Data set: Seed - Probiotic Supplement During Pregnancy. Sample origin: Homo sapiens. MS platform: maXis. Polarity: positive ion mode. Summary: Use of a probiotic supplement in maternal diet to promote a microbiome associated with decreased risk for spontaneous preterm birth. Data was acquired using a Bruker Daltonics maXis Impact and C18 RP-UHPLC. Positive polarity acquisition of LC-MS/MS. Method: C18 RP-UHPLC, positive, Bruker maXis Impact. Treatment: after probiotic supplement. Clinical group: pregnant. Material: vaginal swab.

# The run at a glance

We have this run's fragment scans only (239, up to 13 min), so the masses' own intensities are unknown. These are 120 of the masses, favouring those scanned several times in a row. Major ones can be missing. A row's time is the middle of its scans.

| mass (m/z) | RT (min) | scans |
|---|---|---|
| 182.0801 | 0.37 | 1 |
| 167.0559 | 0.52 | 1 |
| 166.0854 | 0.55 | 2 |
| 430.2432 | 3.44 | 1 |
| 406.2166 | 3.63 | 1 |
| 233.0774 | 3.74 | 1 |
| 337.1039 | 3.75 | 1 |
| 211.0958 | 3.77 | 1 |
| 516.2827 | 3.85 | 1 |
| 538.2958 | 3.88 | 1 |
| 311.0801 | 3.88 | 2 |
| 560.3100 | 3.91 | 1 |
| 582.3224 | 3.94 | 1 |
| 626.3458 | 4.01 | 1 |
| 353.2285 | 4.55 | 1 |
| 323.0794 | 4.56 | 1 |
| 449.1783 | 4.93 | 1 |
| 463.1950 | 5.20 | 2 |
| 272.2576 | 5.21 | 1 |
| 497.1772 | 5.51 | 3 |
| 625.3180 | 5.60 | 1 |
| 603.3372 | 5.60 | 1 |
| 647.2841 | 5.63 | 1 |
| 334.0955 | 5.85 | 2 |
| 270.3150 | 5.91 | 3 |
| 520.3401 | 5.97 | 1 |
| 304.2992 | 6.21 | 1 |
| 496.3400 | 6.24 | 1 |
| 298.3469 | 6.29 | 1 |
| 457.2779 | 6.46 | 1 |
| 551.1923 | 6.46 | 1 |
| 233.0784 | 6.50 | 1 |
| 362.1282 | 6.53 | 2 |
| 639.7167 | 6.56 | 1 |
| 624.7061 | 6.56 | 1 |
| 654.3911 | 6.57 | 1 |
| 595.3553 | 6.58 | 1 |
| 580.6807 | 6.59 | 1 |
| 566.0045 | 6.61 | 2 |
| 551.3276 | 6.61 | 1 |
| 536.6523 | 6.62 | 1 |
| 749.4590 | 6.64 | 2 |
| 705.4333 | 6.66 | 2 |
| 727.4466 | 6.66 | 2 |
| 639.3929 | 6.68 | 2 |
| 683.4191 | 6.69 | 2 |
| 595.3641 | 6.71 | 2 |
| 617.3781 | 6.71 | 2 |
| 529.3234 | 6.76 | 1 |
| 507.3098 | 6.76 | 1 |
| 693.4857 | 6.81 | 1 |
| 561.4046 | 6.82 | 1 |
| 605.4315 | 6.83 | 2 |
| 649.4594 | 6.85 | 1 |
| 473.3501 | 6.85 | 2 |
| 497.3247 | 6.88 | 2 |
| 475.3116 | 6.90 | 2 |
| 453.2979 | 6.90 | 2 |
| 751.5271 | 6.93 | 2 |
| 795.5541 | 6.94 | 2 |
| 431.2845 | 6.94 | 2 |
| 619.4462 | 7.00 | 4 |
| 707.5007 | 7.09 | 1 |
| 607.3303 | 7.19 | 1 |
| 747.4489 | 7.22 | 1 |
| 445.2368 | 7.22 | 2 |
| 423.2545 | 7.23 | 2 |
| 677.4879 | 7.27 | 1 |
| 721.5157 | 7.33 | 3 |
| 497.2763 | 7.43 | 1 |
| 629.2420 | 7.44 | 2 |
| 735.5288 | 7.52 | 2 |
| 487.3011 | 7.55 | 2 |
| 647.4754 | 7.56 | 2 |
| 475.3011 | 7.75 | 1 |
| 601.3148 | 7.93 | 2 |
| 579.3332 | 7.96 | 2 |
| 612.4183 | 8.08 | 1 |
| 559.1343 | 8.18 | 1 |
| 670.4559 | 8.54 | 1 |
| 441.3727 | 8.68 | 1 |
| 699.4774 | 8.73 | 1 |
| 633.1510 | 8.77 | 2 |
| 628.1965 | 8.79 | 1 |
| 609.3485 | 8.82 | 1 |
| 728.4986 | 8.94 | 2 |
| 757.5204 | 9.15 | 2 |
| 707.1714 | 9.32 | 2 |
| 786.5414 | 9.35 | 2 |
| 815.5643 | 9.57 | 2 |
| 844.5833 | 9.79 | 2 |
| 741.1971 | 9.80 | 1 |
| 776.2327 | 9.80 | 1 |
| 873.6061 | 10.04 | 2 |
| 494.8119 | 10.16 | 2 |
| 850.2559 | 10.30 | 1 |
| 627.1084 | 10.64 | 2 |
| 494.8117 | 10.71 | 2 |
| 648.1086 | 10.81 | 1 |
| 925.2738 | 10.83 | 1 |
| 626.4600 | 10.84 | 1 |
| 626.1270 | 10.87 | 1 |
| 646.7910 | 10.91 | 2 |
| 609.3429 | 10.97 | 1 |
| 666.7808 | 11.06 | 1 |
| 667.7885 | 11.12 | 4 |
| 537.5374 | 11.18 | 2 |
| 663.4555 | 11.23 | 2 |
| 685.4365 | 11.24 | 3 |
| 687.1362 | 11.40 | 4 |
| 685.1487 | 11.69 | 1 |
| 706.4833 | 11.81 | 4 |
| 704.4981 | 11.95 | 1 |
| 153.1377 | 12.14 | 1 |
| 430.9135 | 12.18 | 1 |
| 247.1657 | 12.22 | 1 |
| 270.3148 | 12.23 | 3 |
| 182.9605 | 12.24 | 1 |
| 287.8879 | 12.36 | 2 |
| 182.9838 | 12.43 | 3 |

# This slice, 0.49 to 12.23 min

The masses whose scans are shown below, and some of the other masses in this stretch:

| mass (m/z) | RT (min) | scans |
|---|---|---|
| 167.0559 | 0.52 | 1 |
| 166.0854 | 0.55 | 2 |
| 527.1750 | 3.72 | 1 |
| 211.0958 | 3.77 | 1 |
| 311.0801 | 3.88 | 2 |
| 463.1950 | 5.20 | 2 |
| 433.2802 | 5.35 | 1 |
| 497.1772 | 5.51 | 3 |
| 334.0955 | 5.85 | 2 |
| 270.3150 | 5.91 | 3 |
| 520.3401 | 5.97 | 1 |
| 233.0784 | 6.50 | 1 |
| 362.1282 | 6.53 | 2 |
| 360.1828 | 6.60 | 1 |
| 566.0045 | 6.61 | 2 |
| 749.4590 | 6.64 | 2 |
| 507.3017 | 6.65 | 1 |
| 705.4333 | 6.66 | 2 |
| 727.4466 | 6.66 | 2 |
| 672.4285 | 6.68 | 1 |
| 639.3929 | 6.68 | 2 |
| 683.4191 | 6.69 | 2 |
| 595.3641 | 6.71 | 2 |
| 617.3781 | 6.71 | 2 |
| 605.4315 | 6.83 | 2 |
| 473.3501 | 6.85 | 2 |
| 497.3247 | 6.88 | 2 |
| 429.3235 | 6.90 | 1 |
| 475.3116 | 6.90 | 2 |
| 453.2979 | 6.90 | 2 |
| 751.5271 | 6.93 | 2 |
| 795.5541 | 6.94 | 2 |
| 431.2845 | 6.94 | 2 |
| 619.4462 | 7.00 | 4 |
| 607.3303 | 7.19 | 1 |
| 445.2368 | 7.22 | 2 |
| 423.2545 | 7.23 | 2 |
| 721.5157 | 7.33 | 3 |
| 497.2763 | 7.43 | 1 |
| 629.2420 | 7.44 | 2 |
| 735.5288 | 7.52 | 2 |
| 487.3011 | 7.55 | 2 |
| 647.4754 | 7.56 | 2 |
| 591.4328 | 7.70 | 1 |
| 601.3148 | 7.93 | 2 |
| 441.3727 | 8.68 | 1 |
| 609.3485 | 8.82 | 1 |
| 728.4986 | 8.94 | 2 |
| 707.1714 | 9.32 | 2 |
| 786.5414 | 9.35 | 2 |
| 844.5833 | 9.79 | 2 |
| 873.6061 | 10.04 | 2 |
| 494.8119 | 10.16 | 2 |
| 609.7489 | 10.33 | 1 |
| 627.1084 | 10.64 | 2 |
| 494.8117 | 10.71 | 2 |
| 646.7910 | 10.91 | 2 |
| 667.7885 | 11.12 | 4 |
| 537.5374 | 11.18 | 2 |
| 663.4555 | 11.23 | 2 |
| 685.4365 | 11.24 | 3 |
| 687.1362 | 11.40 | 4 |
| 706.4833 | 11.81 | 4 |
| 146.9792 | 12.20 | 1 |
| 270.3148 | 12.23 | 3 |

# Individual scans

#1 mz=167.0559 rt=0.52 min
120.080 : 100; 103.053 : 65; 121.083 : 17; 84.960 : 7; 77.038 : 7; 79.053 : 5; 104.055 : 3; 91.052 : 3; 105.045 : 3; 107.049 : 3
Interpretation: Ion formula C6H7N4O2+; adduct and structure open. Much of the strong signal is not assigned to this ion.

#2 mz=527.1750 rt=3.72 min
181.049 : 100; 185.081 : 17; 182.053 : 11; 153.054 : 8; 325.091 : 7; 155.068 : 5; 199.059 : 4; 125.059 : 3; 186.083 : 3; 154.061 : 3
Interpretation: Tentatively COc1cc(C(=O)OCC2OC(Oc3cc(OC)c(OC)c(OC)c3)C(O)C(O)C2O)cc(OC)c1O or a related isomer (C24H30O13, [M+H]+). Likely class: Tannins.
Ranked candidates for C24H30O13 [M+H]+: COc1cc(C(=O)OCC2OC(Oc3cc(OC)c(OC)c(OC)c3)C(O)C(O)C2O)cc(OC)c1O, p=0.12; COc1cc(OC)c(OC2OC(COC(=O)c3cc(OC)c(O)c(OC)c3)C(O)C(O)C2O)c(OC)c1 (in silico), p=0.04; other, p=0.84

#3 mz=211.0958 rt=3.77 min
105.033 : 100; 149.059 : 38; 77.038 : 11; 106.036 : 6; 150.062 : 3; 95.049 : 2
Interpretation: [M+H]+ of C11H14O4, probably 2-(2-Hydroxyethoxy)ethyl benzoate, O=C(OCCOCCO)c1ccccc1.
Ranked candidates for C11H14O4 [M+H]+: 2-(2-Hydroxyethoxy)ethyl benzoate, O=C(OCCOCCO)c1ccccc1, p=0.75; other, p=0.25

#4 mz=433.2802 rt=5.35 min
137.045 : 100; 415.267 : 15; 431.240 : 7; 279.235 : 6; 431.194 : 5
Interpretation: Mass differences fit H2O to 415.267. Ion formula probably C23H37N4O4+.

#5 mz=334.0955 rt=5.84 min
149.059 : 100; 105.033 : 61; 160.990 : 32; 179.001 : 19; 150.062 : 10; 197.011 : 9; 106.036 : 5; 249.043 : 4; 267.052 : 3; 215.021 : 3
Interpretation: Ranked ion formulas (unconfirmed): C15H17N3O4P+ 0.10.

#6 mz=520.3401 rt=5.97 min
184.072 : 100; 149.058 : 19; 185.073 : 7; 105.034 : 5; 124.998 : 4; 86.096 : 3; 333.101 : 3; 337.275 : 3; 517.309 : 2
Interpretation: Likely the lipid LPC 18:2 (C26H50NO7P, [M+H]+).

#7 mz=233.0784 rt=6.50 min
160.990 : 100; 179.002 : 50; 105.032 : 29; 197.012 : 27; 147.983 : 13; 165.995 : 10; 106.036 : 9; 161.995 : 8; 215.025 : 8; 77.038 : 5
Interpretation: Ion formula C11H14NaO4+; adduct and structure open. Much of the strong signal is not assigned to this ion.

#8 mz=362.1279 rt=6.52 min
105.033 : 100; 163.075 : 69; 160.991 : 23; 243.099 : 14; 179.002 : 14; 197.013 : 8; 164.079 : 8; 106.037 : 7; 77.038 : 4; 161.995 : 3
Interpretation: Not annotated.

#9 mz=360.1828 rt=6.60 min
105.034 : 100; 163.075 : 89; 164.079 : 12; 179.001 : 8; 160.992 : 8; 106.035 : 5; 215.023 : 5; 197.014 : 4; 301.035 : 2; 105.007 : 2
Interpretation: Tentatively Di(propylene glycol) dibenzoate, CC(COCC(C)OC(=O)c1ccccc1)OC(=O)c1ccccc1 (C20H22O5, [M+NH4]+).
Ranked candidates for C20H22O5 [M+NH4]+: Di(propylene glycol) dibenzoate, CC(COCC(C)OC(=O)c1ccccc1)OC(=O)c1ccccc1, p=0.62; 2-(2-benzoyloxypropoxy)propyl benzoate, CC(COC(=O)c1ccccc1)OCC(C)OC(=O)c1ccccc1, p=0.14; 2-(1-benzoyloxypropan-2-yloxy)propyl benzoate, CC(COC(=O)c1ccccc1)OC(C)COC(=O)c1ccccc1, p=0.06; 3-(3-benzoyloxypropoxy)propyl benzoate, O=C(OCCCOCCCOC(=O)c1ccccc1)c1ccccc1, p=0.04; other, p=0.14

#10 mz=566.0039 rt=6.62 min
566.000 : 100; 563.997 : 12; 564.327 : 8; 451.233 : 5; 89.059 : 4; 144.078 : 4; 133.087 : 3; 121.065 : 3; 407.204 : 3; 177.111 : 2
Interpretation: Fragments with one fitting formula: 89.059 C4H9O2+.

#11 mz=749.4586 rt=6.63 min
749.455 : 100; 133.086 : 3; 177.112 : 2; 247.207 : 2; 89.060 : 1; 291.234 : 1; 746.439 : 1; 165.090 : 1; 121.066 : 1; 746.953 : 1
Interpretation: Fragments with one fitting formula: 89.060 C4H9O2+. Ranked ion formulas (unconfirmed): C38H70O12P+ 0.10.

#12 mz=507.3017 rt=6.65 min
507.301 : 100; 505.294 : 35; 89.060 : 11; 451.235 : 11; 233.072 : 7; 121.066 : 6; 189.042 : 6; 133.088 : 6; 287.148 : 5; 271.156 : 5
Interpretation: Mass differences fit C4H8 to 451.235. Fragments with one fitting formula: 89.060 C4H9O2+.

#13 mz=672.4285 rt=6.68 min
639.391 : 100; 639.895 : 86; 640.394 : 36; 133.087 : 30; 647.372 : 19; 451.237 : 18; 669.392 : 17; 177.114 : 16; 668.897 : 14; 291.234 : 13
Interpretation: No confident match or formula.

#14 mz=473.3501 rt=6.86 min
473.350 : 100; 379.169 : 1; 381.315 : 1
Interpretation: Ion formula probably C24H50NaO7+. A better scan would help confirm this.

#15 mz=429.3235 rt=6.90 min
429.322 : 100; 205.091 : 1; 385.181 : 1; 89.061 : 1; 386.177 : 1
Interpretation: Ion formula probably C22H46NaO6+. A better scan would help confirm this.

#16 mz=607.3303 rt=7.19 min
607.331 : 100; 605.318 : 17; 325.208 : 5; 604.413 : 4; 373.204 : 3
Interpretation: Ion formula probably C34H48NaO8+. A better scan would help confirm this.

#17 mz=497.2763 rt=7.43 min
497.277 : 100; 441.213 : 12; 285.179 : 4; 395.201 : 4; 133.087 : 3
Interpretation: Mass differences fit C4H8 to 441.213. Likely formula C28H43O4P ([M+Na]+, ion C28H43NaO4P+). Another ion of the same compound would help confirm this.

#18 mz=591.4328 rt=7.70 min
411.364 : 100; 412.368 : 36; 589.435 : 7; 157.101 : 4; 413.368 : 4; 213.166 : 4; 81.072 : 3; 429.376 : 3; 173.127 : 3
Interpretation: Mass differences fit C6H12O6 to 411.364. Ion formula probably C35H59O7+. A better scan would help confirm this.
Ranked candidates for C35H58O7 [M+H]+: CCC(CCC(C)C1CCC2C3C(=O)C=C4CC(OC5OC(CO)C(O)C(O)C5O)CCC4(C)C3CCC12C)C(C)C, p=0.24; other, p=0.76

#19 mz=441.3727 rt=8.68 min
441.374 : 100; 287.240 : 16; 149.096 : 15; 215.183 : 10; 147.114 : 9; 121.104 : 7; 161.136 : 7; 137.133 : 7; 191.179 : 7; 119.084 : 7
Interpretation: Likely formula C30H48O2 ([M+H]+, ion C30H49O2+).
Ranked candidates for C30H48O2 [M+H]+: 11-oxo-alpha-amyrin, CC1CCC2(C)CCC3(C)C(=CC(=O)C4C5(C)CCC(O)C(C)(C)C5CCC43C)C2C1C, p=0.30; Betulinaldehyde, C=C(C)C1CCC2(C=O)CCC3(C)C(CCC4C5(C)CCC(O)C(C)(C)C5CCC43C)C12, p=0.04; other, p=0.66

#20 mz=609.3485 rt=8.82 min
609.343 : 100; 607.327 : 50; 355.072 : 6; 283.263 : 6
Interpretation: Reads as siloxane background ion. A better scan would help confirm this.

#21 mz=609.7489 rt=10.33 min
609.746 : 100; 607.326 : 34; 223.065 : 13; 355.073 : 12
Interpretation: Reads as siloxane background ion.

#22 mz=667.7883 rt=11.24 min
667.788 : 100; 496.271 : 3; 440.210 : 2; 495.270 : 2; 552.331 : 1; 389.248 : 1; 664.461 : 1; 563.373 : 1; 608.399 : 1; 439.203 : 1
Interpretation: Reads as inorganic or metal-containing ion. A better scan would help confirm this.

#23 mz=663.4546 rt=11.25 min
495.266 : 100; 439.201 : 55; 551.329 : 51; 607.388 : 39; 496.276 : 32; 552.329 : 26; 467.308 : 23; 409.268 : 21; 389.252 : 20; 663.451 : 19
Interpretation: Mass differences fit C4H8 to 607.388. Tentatively Tris(2,4-di-tert-butylphenyl)phosphate, CC(C)(C)c1ccc(OP(=O)(Oc2ccc(C(C)(C)C)cc2C(C)(C)C)Oc2ccc(C(C)(C)C)cc2C(C)(C)C)c(C(C)(C)C)c1 (C42H63O4P, [M+H]+).
Ranked candidates for C42H63O4P [M+H]+: Tris(2,4-di-tert-butylphenyl)phosphate, CC(C)(C)c1ccc(OP(=O)(Oc2ccc(C(C)(C)C)cc2C(C)(C)C)Oc2ccc(C(C)(C)C)cc2C(C)(C)C)c(C(C)(C)C)c1, p=0.55; tris(2,6-ditert-butylphenyl) phosphate, CC(C)(C)c1cccc(C(C)(C)C)c1OP(=O)(Oc1c(C(C)(C)C)cccc1C(C)(C)C)Oc1c(C(C)(C)C)cccc1C(C)(C)C, p=0.04; other, p=0.41

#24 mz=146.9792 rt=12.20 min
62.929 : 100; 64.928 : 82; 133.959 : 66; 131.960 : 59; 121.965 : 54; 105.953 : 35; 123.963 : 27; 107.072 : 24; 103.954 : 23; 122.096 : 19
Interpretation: Reads as inorganic or metal-containing ion.

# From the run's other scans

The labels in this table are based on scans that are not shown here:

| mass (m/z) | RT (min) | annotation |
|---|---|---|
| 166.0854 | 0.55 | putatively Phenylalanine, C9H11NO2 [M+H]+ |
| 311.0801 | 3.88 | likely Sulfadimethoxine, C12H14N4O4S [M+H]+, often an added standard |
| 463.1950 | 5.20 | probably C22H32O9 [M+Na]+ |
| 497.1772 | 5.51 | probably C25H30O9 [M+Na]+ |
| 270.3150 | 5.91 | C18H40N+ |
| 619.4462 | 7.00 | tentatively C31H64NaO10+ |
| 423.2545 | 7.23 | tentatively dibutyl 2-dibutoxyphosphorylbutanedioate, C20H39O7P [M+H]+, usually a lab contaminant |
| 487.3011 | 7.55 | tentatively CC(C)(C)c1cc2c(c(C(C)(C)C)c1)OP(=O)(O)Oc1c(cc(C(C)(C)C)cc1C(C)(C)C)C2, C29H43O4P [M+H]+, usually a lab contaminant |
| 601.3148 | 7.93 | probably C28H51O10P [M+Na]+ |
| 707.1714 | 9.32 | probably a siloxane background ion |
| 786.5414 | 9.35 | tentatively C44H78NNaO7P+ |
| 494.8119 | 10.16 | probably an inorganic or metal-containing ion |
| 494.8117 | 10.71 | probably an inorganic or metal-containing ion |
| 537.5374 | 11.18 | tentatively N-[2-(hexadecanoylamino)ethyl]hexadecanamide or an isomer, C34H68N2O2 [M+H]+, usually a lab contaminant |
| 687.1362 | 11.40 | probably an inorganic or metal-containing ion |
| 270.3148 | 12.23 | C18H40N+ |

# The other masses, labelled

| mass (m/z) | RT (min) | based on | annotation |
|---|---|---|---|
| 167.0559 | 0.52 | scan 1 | probably C6H7N4O2+ (the spectrum may be mixed) |
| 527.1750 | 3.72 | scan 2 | tentatively COc1cc(C(=O)OCC2OC(Oc3cc(OC)c(OC)c(OC)c3)C(O)C(O)C2O)cc(OC)c1O or an isomer, C24H30O13 [M+H]+ |
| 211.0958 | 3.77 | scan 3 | likely 2-(2-Hydroxyethoxy)ethyl benzoate, C11H14O4 [M+H]+, usually a lab contaminant |
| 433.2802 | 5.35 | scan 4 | tentatively C23H37N4O4+ |
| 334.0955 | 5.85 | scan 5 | no label |
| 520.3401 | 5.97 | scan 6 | likely LPC 18:2, C26H50NO7P [M+H]+ |
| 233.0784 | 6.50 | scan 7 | probably C11H14NaO4+ (the spectrum may be mixed) |
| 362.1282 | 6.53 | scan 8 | no label |
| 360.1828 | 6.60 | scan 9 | tentatively Di(propylene glycol) dibenzoate, C20H22O5 [M+NH4]+, usually a lab contaminant |
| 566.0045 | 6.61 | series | likely a PEG-type polymer or detergent, in a series with steps of C2H4O |
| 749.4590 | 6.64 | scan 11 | no label |
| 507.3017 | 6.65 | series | likely a PEG-type polymer or detergent, in a series with steps of C2H4O |
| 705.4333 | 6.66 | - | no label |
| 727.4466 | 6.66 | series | likely a PEG-type polymer or detergent, in a series with steps of C2H4O |
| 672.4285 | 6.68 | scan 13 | no label |
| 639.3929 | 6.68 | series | likely a PEG-type polymer or detergent, in a series with steps of C2H4O |
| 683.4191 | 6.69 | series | likely a PEG-type polymer or detergent, in a series with steps of C2H4O |
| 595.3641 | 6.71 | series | likely a PEG-type polymer or detergent, in a series with steps of C2H4O |
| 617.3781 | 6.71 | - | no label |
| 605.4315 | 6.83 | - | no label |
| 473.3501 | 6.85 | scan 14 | tentatively C24H50NaO7+ |
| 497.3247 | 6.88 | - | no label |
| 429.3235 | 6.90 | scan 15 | tentatively C22H46NaO6+ |
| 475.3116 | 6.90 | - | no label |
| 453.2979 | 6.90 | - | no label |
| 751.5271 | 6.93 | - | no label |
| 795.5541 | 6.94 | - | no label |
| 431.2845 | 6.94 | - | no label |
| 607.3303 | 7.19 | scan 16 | tentatively C34H48NaO8+ |
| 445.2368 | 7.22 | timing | probably [M+Na]+ of the molecule that gives 423.2545 (tentatively dibutyl 2-dibutoxyphosphorylbutanedioate), usually a lab contaminant |
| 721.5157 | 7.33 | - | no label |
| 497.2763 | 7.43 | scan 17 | probably C28H43O4P [M+Na]+ |
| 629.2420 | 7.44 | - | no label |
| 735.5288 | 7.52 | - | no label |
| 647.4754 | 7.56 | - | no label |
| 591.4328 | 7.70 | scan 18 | tentatively C35H59O7+ |
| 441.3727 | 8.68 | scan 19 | probably C30H48O2 [M+H]+ |
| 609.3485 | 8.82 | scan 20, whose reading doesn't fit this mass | no label |
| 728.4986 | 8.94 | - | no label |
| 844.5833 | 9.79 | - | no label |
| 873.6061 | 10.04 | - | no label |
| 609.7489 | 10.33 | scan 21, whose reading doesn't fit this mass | no label |
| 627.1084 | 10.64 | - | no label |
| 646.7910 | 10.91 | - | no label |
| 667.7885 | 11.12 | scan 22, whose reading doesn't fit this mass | no label |
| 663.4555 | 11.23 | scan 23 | tentatively Tris(2,4-di-tert-butylphenyl)phosphate, C42H63O4P [M+H]+, usually a lab contaminant |
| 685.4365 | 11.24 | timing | probably [M+Na]+ of the molecule that gives 663.4555 (tentatively Tris(2,4-di-tert-butylphenyl)phosphate), usually a lab contaminant |
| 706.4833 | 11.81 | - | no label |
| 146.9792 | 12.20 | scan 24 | probably an inorganic or metal-containing ion |

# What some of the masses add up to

- At 7.23 min, 2 masses probably come from one molecule, tentatively dibutyl 2-dibutoxyphosphorylbutanedioate (C20H39O7P), usually a lab contaminant: 423.2545 [M+H]+ and 445.2368 [M+Na]+.
- At 11.23 min, 2 masses probably come from one molecule, tentatively Tris(2,4-di-tert-butylphenyl)phosphate (C42H63O4P), usually a lab contaminant: 663.4555 [M+H]+ and 685.4365 [M+Na]+.